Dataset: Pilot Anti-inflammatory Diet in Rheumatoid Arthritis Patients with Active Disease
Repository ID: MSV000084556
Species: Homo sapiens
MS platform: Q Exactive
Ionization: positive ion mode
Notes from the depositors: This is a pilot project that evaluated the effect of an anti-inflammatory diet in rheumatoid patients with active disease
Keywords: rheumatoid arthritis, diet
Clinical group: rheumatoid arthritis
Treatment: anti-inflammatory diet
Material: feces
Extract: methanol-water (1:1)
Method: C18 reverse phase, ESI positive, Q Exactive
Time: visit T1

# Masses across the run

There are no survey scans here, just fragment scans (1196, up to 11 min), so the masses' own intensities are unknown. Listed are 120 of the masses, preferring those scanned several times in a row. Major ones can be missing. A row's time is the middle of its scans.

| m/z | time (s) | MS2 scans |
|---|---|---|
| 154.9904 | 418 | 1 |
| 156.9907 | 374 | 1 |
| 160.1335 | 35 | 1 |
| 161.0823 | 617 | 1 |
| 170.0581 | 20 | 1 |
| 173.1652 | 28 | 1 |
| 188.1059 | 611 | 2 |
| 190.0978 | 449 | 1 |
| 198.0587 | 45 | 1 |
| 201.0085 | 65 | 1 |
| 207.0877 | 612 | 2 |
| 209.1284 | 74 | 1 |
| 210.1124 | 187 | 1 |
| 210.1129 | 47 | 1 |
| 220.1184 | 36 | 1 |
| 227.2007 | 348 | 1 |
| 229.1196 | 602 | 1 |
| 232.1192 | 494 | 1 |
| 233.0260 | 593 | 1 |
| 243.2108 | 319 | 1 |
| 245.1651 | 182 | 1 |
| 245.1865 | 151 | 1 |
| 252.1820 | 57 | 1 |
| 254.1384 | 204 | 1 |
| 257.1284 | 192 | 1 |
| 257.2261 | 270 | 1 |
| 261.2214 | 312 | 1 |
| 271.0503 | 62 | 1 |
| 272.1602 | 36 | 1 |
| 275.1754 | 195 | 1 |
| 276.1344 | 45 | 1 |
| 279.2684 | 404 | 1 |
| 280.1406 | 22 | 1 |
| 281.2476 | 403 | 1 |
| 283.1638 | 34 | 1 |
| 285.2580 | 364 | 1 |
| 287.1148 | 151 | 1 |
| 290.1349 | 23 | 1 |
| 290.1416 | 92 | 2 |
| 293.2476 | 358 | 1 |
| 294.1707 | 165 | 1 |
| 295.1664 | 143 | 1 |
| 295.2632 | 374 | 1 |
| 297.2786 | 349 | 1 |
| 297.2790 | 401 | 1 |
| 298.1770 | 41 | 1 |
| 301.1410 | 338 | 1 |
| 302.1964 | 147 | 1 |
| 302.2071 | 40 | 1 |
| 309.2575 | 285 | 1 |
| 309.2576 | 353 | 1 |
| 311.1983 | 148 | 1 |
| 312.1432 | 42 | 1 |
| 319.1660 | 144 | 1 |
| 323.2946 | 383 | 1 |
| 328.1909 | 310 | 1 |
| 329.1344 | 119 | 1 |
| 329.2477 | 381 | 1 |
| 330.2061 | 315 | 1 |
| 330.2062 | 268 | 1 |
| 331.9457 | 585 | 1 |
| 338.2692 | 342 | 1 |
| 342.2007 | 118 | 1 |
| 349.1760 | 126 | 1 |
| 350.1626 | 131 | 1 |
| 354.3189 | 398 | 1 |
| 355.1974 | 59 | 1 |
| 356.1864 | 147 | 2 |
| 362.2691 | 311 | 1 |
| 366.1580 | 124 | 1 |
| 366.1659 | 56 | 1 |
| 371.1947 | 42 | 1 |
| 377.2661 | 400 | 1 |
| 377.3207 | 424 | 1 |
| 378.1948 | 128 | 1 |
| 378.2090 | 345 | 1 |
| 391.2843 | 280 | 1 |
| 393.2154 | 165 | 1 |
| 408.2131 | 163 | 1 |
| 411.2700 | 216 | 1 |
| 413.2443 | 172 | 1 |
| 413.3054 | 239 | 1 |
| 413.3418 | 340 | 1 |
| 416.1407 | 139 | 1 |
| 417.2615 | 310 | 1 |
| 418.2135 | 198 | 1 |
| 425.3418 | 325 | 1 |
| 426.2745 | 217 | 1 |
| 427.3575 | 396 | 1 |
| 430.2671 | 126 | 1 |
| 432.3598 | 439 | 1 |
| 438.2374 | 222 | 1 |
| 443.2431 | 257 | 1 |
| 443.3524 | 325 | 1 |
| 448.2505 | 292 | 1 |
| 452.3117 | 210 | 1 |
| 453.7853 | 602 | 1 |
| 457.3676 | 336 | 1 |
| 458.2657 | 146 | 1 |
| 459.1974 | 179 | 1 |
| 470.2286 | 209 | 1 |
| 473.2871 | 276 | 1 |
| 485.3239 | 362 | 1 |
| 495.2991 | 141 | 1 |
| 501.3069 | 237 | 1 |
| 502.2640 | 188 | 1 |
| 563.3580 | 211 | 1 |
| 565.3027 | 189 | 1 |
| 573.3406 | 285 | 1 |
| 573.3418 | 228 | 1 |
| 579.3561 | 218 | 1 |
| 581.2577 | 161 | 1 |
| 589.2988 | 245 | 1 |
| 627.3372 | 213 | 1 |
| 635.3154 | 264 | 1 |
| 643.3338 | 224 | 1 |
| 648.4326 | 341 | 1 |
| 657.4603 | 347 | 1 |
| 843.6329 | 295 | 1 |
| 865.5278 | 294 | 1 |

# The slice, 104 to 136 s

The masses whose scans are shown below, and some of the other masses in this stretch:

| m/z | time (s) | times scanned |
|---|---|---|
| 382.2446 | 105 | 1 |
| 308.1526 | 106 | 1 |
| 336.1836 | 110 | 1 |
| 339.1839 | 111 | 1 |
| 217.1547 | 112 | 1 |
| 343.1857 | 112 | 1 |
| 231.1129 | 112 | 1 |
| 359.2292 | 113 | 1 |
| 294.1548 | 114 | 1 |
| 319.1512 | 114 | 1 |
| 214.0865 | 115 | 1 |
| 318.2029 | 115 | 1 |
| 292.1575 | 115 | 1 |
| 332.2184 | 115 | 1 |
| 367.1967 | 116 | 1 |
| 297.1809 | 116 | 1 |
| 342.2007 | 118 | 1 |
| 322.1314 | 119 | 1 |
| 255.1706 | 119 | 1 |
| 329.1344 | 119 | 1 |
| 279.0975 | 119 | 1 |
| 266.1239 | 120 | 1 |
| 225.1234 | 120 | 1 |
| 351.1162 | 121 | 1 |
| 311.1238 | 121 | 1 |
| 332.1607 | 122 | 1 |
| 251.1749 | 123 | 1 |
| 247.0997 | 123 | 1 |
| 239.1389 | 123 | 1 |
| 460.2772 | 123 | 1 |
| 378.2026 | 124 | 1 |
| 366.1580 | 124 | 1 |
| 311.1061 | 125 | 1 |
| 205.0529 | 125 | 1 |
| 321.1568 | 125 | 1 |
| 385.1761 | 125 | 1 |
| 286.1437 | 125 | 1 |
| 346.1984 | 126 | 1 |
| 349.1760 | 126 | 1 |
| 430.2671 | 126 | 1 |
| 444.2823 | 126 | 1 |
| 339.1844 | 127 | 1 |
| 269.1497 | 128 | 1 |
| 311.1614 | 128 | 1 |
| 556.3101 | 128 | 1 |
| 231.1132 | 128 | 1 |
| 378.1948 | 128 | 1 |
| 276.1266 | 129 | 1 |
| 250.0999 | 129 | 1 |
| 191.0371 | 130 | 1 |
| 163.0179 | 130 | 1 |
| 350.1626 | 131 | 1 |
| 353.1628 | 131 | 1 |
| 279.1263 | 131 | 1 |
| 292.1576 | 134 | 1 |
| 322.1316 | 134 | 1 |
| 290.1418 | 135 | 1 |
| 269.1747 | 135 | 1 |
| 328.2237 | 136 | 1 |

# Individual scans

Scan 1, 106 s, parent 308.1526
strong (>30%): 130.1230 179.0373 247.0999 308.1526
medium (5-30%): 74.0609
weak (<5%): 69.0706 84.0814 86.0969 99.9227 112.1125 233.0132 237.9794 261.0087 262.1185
Assigned ions: 247.0999 C14H16ClN2+, 179.0373 C9H8ClN2+, 130.1230 C7H16NO+, 112.1125 C7H14N+, 74.0609 C3H8NO+, 69.0706 C5H9+. Neutral formula C16H22ClN3O ([M+H]+); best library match Cletoquine, SMILES CC(CCCNCCO)Nc1ccnc2cc(Cl)ccc12. Regioisomers cannot be ruled out by MS2.

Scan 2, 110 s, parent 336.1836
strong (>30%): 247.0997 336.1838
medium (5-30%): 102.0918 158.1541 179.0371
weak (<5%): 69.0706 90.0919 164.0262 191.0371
Fragments: 247.0997 C14H16ClN2+, 158.1541 C9H20NO+. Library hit: Hydroxychloroquine; C18H26ClN3O; [M+H]+; CCN(CCO)CCCC(C)Nc1ccnc2cc(Cl)ccc12. Stereochemistry is not determined. Compound class: Organoheterocyclic compounds / Quinolines and derivatives.

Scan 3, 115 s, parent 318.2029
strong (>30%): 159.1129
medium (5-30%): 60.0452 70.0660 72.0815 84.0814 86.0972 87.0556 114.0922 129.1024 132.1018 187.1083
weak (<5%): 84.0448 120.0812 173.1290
Fragment formulas: 187.1083 C8H15N2O3+, 159.1129 C7H15N2O2+, 86.0972 C5H12N+, 84.0814 C5H10N+, 72.0815 C4H10N+, 60.0452 C2H6NO+. C14H28N3O5+; most likely C14H27N3O5 as [M+H]+. No structure assigned. Estimated probability 0.99. Likely class: Carboxylic acids and derivatives.
Ranked candidates for C14H27N3O5 [M+H]+:
  Ser-Val-Leu, CC(C)CC(NC(=O)C(NC(=O)C(N)CO)C(C)C)C(=O)O 0.15
  Ser-Val-Ile, CCC(C)C(NC(=O)C(NC(=O)C(N)CO)C(C)C)C(=O)O 0.12
  other 0.73

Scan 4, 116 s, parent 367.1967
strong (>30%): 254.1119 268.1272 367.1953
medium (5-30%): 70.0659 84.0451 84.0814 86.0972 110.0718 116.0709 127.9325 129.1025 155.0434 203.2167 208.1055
Assigned product ions: 268.1272 C10H19N3NaO4+, 254.1119 C9H17N3NaO4+. C15H28N4NaO5+; most likely C15H28N4O5 as [M+Na]+. No structure assigned. Estimated probability 0.94.

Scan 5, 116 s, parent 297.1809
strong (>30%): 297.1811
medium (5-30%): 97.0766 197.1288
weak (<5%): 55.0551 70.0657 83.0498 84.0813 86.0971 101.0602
Assigned product ions: 197.1288 C10H17N2O2+, 101.0602 C5H9O2+, 97.0766 C5H9N2+, 84.0813 C5H10N+, 83.0498 C5H7O+, 55.0551 C4H7+. Tentative composition C15H25N2O4+. Estimated probability 0.81.

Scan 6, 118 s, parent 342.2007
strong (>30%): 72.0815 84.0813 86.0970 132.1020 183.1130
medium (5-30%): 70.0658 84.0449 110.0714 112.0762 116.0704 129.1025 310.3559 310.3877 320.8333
Assigned product ions: 132.1020 C6H14NO2+, 86.0970 C5H12N+, 72.0815 C4H10N+. C16H28N3O5+; most likely C16H27N3O5 as [M+H]+. No structure assigned. Estimated probability 0.78.
Ranked candidates for C16H27N3O5 [M+H]+:
  CC(C)CC(NC(=O)C(NC(=O)C1CCC(=O)N1)C(C)C)C(=O)O (in silico) 0.09
  CCC(C)C(NC(=O)C(NC(=O)C1CCC(=O)N1)C(C)C)C(=O)O (in silico) 0.04
  other 0.87

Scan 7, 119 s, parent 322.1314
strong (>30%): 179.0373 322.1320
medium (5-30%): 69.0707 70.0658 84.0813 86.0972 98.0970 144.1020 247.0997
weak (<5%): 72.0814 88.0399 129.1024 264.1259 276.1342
C16H21ClN3O2+; most likely C16H20ClN3O2 as [M+H]+. No structure assigned. Estimated probability 1.00.
Ranked candidates for C16H20ClN3O2 [M+H]+:
  CC(CCCNC(=O)CO)Nc1ccnc2cc(Cl)ccc12 0.15
  CC(CCCNCC(=O)O)Nc1ccnc2cc(Cl)ccc12 (in silico) 0.13
  other 0.72

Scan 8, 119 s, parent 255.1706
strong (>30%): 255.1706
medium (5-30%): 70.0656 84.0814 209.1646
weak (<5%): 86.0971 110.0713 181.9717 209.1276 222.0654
Assigned ions: 209.1646 C12H21N2O+, 86.0971 C5H12N+, 84.0814 C5H10N+, 70.0656 C4H8N+. C13H23N2O3+; most likely C13H22N2O3 as [M+H]+. No structure assigned. Estimated probability 0.90.

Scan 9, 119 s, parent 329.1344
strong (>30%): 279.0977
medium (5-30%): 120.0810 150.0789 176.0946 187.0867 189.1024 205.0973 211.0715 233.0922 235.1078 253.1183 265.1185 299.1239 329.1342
C14H21N2O7+; most likely C14H20N2O7 as [M+H]+. No structure assigned. Estimated probability 0.96. Likely class: Carboxylic acids and derivatives.
Ranked candidates for C14H20N2O7 [M+H]+:
  CC=C(NC1=C(OC)C(=NCC(=O)O)CC(O)(CO)C1)C(=O)O 0.21
  COC1=C(NC(C(=O)O)C(C)O)C=C(CO)CC1=NCC(=O)O (in silico) 0.07
  other 0.72

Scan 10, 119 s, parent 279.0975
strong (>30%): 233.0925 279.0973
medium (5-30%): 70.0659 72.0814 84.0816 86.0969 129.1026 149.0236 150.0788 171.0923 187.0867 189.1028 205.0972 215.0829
Assigned ions: 233.0925 C12H13N2O3+, 189.1028 C11H13N2O+, 187.0867 C11H11N2O+, 149.0236 C8H5O3+, 84.0816 C5H10N+, 70.0659 C4H8N+. The ion is C13H15N2O5+. Estimated probability 0.99.

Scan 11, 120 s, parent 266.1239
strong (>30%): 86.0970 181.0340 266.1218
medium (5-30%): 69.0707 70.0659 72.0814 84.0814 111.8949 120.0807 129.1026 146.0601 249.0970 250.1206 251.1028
Precursor loses NH3 to 249.0970. Low-mass fragments fit 129.1026 C6H13N2O+, 86.0970 C5H12N+, 84.0814 C5H10N+, 72.0814 C4H10N+, 70.0659 C4H8N+.

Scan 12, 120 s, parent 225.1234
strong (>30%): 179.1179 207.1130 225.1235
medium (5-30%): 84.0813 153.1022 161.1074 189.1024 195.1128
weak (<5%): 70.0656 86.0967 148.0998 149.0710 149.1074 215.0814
Fragment formulas: 207.1130 C11H15N2O2+, 189.1024 C11H13N2O+, 179.1179 C10H15N2O+, 161.1074 C10H13N2+. The ion is C11H17N2O3+. Estimated probability 0.99.

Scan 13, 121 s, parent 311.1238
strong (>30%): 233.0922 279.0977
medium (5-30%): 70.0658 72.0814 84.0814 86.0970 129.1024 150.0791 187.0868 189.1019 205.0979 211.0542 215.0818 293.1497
Fragment formulas: 279.0977 C13H15N2O5+, 233.0922 C12H13N2O3+, 189.1019 C11H13N2O+, 187.0868 C11H11N2O+, 86.0970 C5H12N+, 84.0814 C5H10N+. Tentative composition C14H19N2O6+. Estimated probability 0.70.

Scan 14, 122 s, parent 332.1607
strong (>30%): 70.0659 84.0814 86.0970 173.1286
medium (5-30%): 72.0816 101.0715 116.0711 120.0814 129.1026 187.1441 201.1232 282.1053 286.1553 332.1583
Fragments: 173.1286 C8H17N2O2+, 86.0970 C5H12N+, 84.0814 C5H10N+, 70.0659 C4H8N+. Formula only (level 4): C17H21N3O4, [M+H]+.

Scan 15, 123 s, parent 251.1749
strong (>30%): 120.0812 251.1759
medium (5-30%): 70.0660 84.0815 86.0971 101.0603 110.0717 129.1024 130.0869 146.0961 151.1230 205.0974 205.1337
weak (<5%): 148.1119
The ion is C14H23N2O2+. Estimated probability 0.99.

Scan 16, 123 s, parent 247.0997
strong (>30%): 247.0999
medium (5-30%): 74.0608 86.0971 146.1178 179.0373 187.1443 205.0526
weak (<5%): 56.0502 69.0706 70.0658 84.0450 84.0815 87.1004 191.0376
Assigned ions: 205.0526 C11H10ClN2+, 179.0373 C9H8ClN2+, 86.0971 C5H12N+, 84.0815 C5H10N+. C14H16ClN2+; most likely C14H15ClN2 as [M+H]+. No structure assigned. Estimated probability 0.97. Likely class: Quinolines and derivatives.
Ranked candidates for C14H15ClN2 [M+H]+:
  7-chloro-N-pent-4-en-2-ylquinolin-4-amine, C=CCC(C)Nc1ccnc2cc(Cl)ccc12 0.25
  other 0.75

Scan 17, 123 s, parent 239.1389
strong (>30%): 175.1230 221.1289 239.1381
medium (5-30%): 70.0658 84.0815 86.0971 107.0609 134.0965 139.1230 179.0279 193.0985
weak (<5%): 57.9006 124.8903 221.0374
C12H19N2O3+; most likely C12H18N2O3 as [M+H]+. No structure assigned. Estimated probability 0.92. Likely class: Carboxylic acids and derivatives.

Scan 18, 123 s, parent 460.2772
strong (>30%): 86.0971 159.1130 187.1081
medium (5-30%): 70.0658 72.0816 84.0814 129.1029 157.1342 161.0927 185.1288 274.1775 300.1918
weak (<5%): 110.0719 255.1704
Fragment formulas: 300.1918 C14H26N3O4+, 187.1081 C8H15N2O3+, 185.1288 C9H17N2O2+, 159.1130 C7H15N2O2+, 86.0971 C5H12N+, 72.0816 C4H10N+. C20H38N5O7+; most likely C20H37N5O7 as [M+H]+. No structure assigned. Estimated probability 0.96.
Ranked candidates for C20H37N5O7 [M+H]+:
  CCC(C)C(NC(=O)C(NC(=O)C(N)CO)C(C)C)C(=O)NC(C)C(=O)NC(C)C(=O)O (in silico) 0.11
  other 0.89

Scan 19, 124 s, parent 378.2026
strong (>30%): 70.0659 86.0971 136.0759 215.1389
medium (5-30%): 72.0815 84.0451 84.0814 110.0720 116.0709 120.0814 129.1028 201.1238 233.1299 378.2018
Peaks explained: 215.1389 C10H19N2O3+, 86.0971 C5H12N+, 70.0659 C4H8N+. Tentatively Tyr-Pro-Val, CC(C)C(NC(=O)C1CCCN1C(=O)C(N)Cc1ccc(O)cc1)C(=O)O or a related isomer (C19H27N3O5, [M+H]+). Estimated probability 0.63.

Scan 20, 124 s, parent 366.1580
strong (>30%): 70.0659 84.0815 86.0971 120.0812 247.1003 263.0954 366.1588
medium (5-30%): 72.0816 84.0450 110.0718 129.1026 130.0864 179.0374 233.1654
Low-mass fragments fit 120.0812 C8H10N+, 86.0971 C5H12N+, 84.0815 C5H10N+, 72.0816 C4H10N+, 70.0659 C4H8N+. Ranked ion formulas (unconfirmed): C18H25ClN3O3+ 0.23.

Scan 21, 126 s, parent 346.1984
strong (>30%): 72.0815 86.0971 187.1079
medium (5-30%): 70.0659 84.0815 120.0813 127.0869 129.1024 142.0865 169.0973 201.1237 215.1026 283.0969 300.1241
Assigned ions: 187.1079 C8H15N2O3+, 86.0971 C5H12N+, 72.0815 C4H10N+. C15H28N3O6+; most likely C15H27N3O6 as [M+H]+. No structure assigned. Estimated probability 0.96.
Ranked candidates for C15H27N3O6 [M+H]+:
  Val-Asp-Ile, CCC(C)C(NC(=O)C(CC(=O)O)NC(=O)C(N)C(C)C)C(=O)O 0.09
  Val-Asp-Leu, CC(C)CC(NC(=O)C(CC(=O)O)NC(=O)C(N)C(C)C)C(=O)O 0.07
  other 0.84

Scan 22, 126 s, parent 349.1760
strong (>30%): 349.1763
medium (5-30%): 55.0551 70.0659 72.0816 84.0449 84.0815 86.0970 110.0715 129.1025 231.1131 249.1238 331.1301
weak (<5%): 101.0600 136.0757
Peaks explained: 231.1131 C13H15N2O2+, 86.0970 C5H12N+, 84.0815 C5H10N+, 70.0659 C4H8N+. The ion is C18H25N2O5+. Estimated probability 0.93.

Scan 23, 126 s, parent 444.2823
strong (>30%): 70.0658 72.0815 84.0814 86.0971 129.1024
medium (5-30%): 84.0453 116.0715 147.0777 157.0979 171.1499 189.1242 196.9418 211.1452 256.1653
Fragments: 157.0979 C7H13N2O2+, 129.1024 C6H13N2O+, 86.0971 C5H12N+, 84.0814 C5H10N+, 72.0815 C4H10N+, 70.0658 C4H8N+. C20H38N5O6+; most likely C20H37N5O6 as [M+H]+. No structure assigned. Estimated probability 0.94.
Ranked candidates for C20H37N5O6 [M+H]+:
  CC(NC(=O)C(NC(=O)C(NC(=O)C(NC(=O)CN)C(C)C)C(C)C)C(C)C)C(=O)O (in silico) 0.12
  CC(NC(=O)C(NC(=O)C(NC(=O)CN)C(C)C)C(C)C)C(=O)NC(C(=O)O)C(C)C (in silico) 0.03
  other 0.85

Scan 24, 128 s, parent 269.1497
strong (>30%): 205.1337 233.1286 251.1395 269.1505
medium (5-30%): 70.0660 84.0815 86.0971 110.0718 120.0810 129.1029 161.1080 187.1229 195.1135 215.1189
Assigned ions: 251.1395 C13H19N2O3+, 233.1286 C13H17N2O2+, 205.1337 C12H17N2O+. C13H21N2O4+; most likely C13H20N2O4 as [M+H]+. No structure assigned. Estimated probability 0.74.

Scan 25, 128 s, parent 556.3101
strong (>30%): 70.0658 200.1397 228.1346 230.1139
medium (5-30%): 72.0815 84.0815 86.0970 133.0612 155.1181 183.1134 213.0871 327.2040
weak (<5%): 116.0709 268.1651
Assigned product ions: 230.1139 C9H16N3O4+, 200.1397 C9H18N3O2+. C24H42N7O8+; most likely C24H41N7O8 as [M+H]+. No structure assigned. Estimated probability 0.96.
Ranked candidates for C24H41N7O8 [M+H]+:
  CCC(C)C(NC(=O)C(N)CC(N)=O)C(=O)NC(C(=O)N1CCCC1C(=O)NC(CC(N)=O)C(=O)O)C(C)C (in silico) 0.12
  CC(C)CC(NC(=O)C(N)CC(N)=O)C(=O)NC(C(=O)N1CCCC1C(=O)NC(CC(N)=O)C(=O)O)C(C)C (in silico) 0.03
  other 0.85

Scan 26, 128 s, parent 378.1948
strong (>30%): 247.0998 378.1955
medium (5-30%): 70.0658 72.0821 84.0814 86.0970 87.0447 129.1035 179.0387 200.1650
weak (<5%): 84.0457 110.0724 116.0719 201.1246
Assigned product ions: 247.0998 C14H16ClN2+, 70.0658 C4H8N+. [M+H]+ of C20H28ClN3O2, probably CCN(CCCC(C)Nc1ccnc2cc(Cl)ccc12)CCOC(C)=O. Estimated probability 0.70.
Ranked candidates for C20H28ClN3O2 [M+H]+:
  CCN(CCCC(C)Nc1ccnc2cc(Cl)ccc12)CCOC(C)=O 0.70
  other 0.30

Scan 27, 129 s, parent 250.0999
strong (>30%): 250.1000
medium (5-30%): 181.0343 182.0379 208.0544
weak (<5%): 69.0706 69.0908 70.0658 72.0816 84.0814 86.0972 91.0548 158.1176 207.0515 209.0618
Precursor loses C3H6 to 208.0544, C5H8 to 182.0379. Low-mass fragments fit 91.0548 C7H7+, 86.0972 C5H12N+, 84.0814 C5H10N+, 70.0658 C4H8N+, 69.0706 C5H9+.

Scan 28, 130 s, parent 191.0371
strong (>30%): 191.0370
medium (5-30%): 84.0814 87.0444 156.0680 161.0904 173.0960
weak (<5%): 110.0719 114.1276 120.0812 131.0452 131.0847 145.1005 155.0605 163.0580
Precursor loses HCl to 155.0605. Tentative composition C10H8ClN2+.

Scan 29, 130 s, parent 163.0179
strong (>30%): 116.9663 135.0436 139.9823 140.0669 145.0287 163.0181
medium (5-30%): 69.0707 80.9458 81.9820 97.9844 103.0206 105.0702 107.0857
No annotation.

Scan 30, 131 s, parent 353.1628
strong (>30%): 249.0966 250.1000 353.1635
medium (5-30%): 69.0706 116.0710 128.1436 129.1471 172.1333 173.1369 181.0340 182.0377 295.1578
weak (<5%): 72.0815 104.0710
Low-mass fragments fit 128.1436 C8H18N+, 116.0710 C5H10NO2+, 72.0815 C4H10N+, 69.0706 C5H9+.

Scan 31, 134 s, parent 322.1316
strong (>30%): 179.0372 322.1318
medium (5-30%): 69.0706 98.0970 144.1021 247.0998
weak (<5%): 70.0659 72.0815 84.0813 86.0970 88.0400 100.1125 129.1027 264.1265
Fragments: 247.0998 C14H16ClN2+, 179.0372 C9H8ClN2+, 144.1021 C7H14NO2+, 98.0970 C6H12N+, 86.0970 C5H12N+, 69.0706 C5H9+. C16H21ClN3O2+; most likely C16H20ClN3O2 as [M+H]+. No structure assigned. Estimated probability 1.00. Likely class: Quinolines and derivatives.
Ranked candidates for C16H20ClN3O2 [M+H]+:
  CC(CCCNC(=O)CO)Nc1ccnc2cc(Cl)ccc12 0.15
  CC(CCCNCC(=O)O)Nc1ccnc2cc(Cl)ccc12 (in silico) 0.13
  other 0.72

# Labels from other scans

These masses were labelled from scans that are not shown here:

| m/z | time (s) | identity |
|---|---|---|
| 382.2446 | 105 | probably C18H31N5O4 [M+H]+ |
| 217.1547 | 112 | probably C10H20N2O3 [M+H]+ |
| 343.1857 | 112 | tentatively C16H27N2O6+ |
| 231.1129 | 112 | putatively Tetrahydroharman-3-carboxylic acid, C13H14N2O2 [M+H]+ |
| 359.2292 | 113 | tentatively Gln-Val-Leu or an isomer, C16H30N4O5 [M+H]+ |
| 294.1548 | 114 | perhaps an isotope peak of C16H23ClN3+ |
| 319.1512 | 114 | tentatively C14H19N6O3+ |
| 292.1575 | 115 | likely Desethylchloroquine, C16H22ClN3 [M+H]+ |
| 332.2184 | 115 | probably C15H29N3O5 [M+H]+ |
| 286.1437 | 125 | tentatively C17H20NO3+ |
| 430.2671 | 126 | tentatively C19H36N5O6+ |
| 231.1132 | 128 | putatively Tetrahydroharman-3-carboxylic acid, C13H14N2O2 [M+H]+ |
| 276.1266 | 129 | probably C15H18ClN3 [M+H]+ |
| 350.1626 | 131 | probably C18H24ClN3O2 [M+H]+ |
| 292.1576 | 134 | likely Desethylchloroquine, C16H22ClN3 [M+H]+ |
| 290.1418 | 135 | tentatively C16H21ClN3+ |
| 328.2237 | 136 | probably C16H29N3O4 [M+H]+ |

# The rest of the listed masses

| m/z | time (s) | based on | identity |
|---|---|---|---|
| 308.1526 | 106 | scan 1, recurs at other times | putatively Cletoquine, C16H22ClN3O [M+H]+ (perhaps background, or a peak's tail) |
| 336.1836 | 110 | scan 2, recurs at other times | putatively Hydroxychloroquine, C18H26ClN3O [M+H]+ (perhaps background, or a peak's tail) |
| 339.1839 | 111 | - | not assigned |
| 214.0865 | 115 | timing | probably [M+H-NH3]+ of the molecule that gives 231.1129 (putatively Tetrahydroharman-3-carboxylic acid) |
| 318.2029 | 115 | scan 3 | probably C14H27N3O5 [M+H]+ |
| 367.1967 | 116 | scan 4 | probably C15H28N4O5 [M+Na]+ |
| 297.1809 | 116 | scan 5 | tentatively C15H25N2O4+ |
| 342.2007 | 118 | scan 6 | probably C16H27N3O5 [M+H]+ |
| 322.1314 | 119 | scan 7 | probably C16H20ClN3O2 [M+H]+ |
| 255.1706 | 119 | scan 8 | probably C13H22N2O3 [M+H]+ |
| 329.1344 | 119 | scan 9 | probably C14H20N2O7 [M+H]+ |
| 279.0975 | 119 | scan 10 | C13H15N2O5+ |
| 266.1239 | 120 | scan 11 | not assigned |
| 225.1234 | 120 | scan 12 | C11H17N2O3+ |
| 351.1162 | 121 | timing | probably [M+Na]+ of the molecule that gives 329.1344 (C14H20N2O7) |
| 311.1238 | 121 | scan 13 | tentatively C14H19N2O6+ |
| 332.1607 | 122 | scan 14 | probably C17H21N3O4 [M+H]+ |
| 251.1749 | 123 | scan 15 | C14H23N2O2+ |
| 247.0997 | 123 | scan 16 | probably C14H15ClN2 [M+H]+ |
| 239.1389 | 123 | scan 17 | probably C12H18N2O3 [M+H]+ |
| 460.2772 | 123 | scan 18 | probably C20H37N5O7 [M+H]+ |
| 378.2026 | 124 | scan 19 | tentatively Tyr-Pro-Val or an isomer, C19H27N3O5 [M+H]+ |
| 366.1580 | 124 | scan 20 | not assigned |
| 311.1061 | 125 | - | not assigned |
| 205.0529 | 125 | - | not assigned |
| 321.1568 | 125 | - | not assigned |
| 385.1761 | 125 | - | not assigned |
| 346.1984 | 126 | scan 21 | probably C15H27N3O6 [M+H]+ |
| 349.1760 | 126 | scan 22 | C18H25N2O5+ |
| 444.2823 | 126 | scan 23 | probably C20H37N5O6 [M+H]+ |
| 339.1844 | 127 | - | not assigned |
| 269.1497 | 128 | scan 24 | probably C13H20N2O4 [M+H]+ |
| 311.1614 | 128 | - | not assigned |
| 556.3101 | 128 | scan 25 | probably C24H41N7O8 [M+H]+ |
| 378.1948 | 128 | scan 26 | likely CCN(CCCC(C)Nc1ccnc2cc(Cl)ccc12)CCOC(C)=O, C20H28ClN3O2 [M+H]+ |
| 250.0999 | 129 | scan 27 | not assigned |
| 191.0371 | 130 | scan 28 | tentatively C10H8ClN2+ |
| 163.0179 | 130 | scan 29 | not assigned |
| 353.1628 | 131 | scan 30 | not assigned |
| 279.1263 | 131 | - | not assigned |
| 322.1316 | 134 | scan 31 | probably C16H20ClN3O2 [M+H]+ |
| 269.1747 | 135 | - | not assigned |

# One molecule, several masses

- At 112 s, 2 masses probably come from one molecule, putatively Tetrahydroharman-3-carboxylic acid (C13H14N2O2): 231.1129 [M+H]+ and 214.0865 [M+H-NH3]+.
- At 119 s, 2 masses probably come from one molecule, C14H20N2O7: 329.1344 [M+H]+ and 351.1162 [M+Na]+.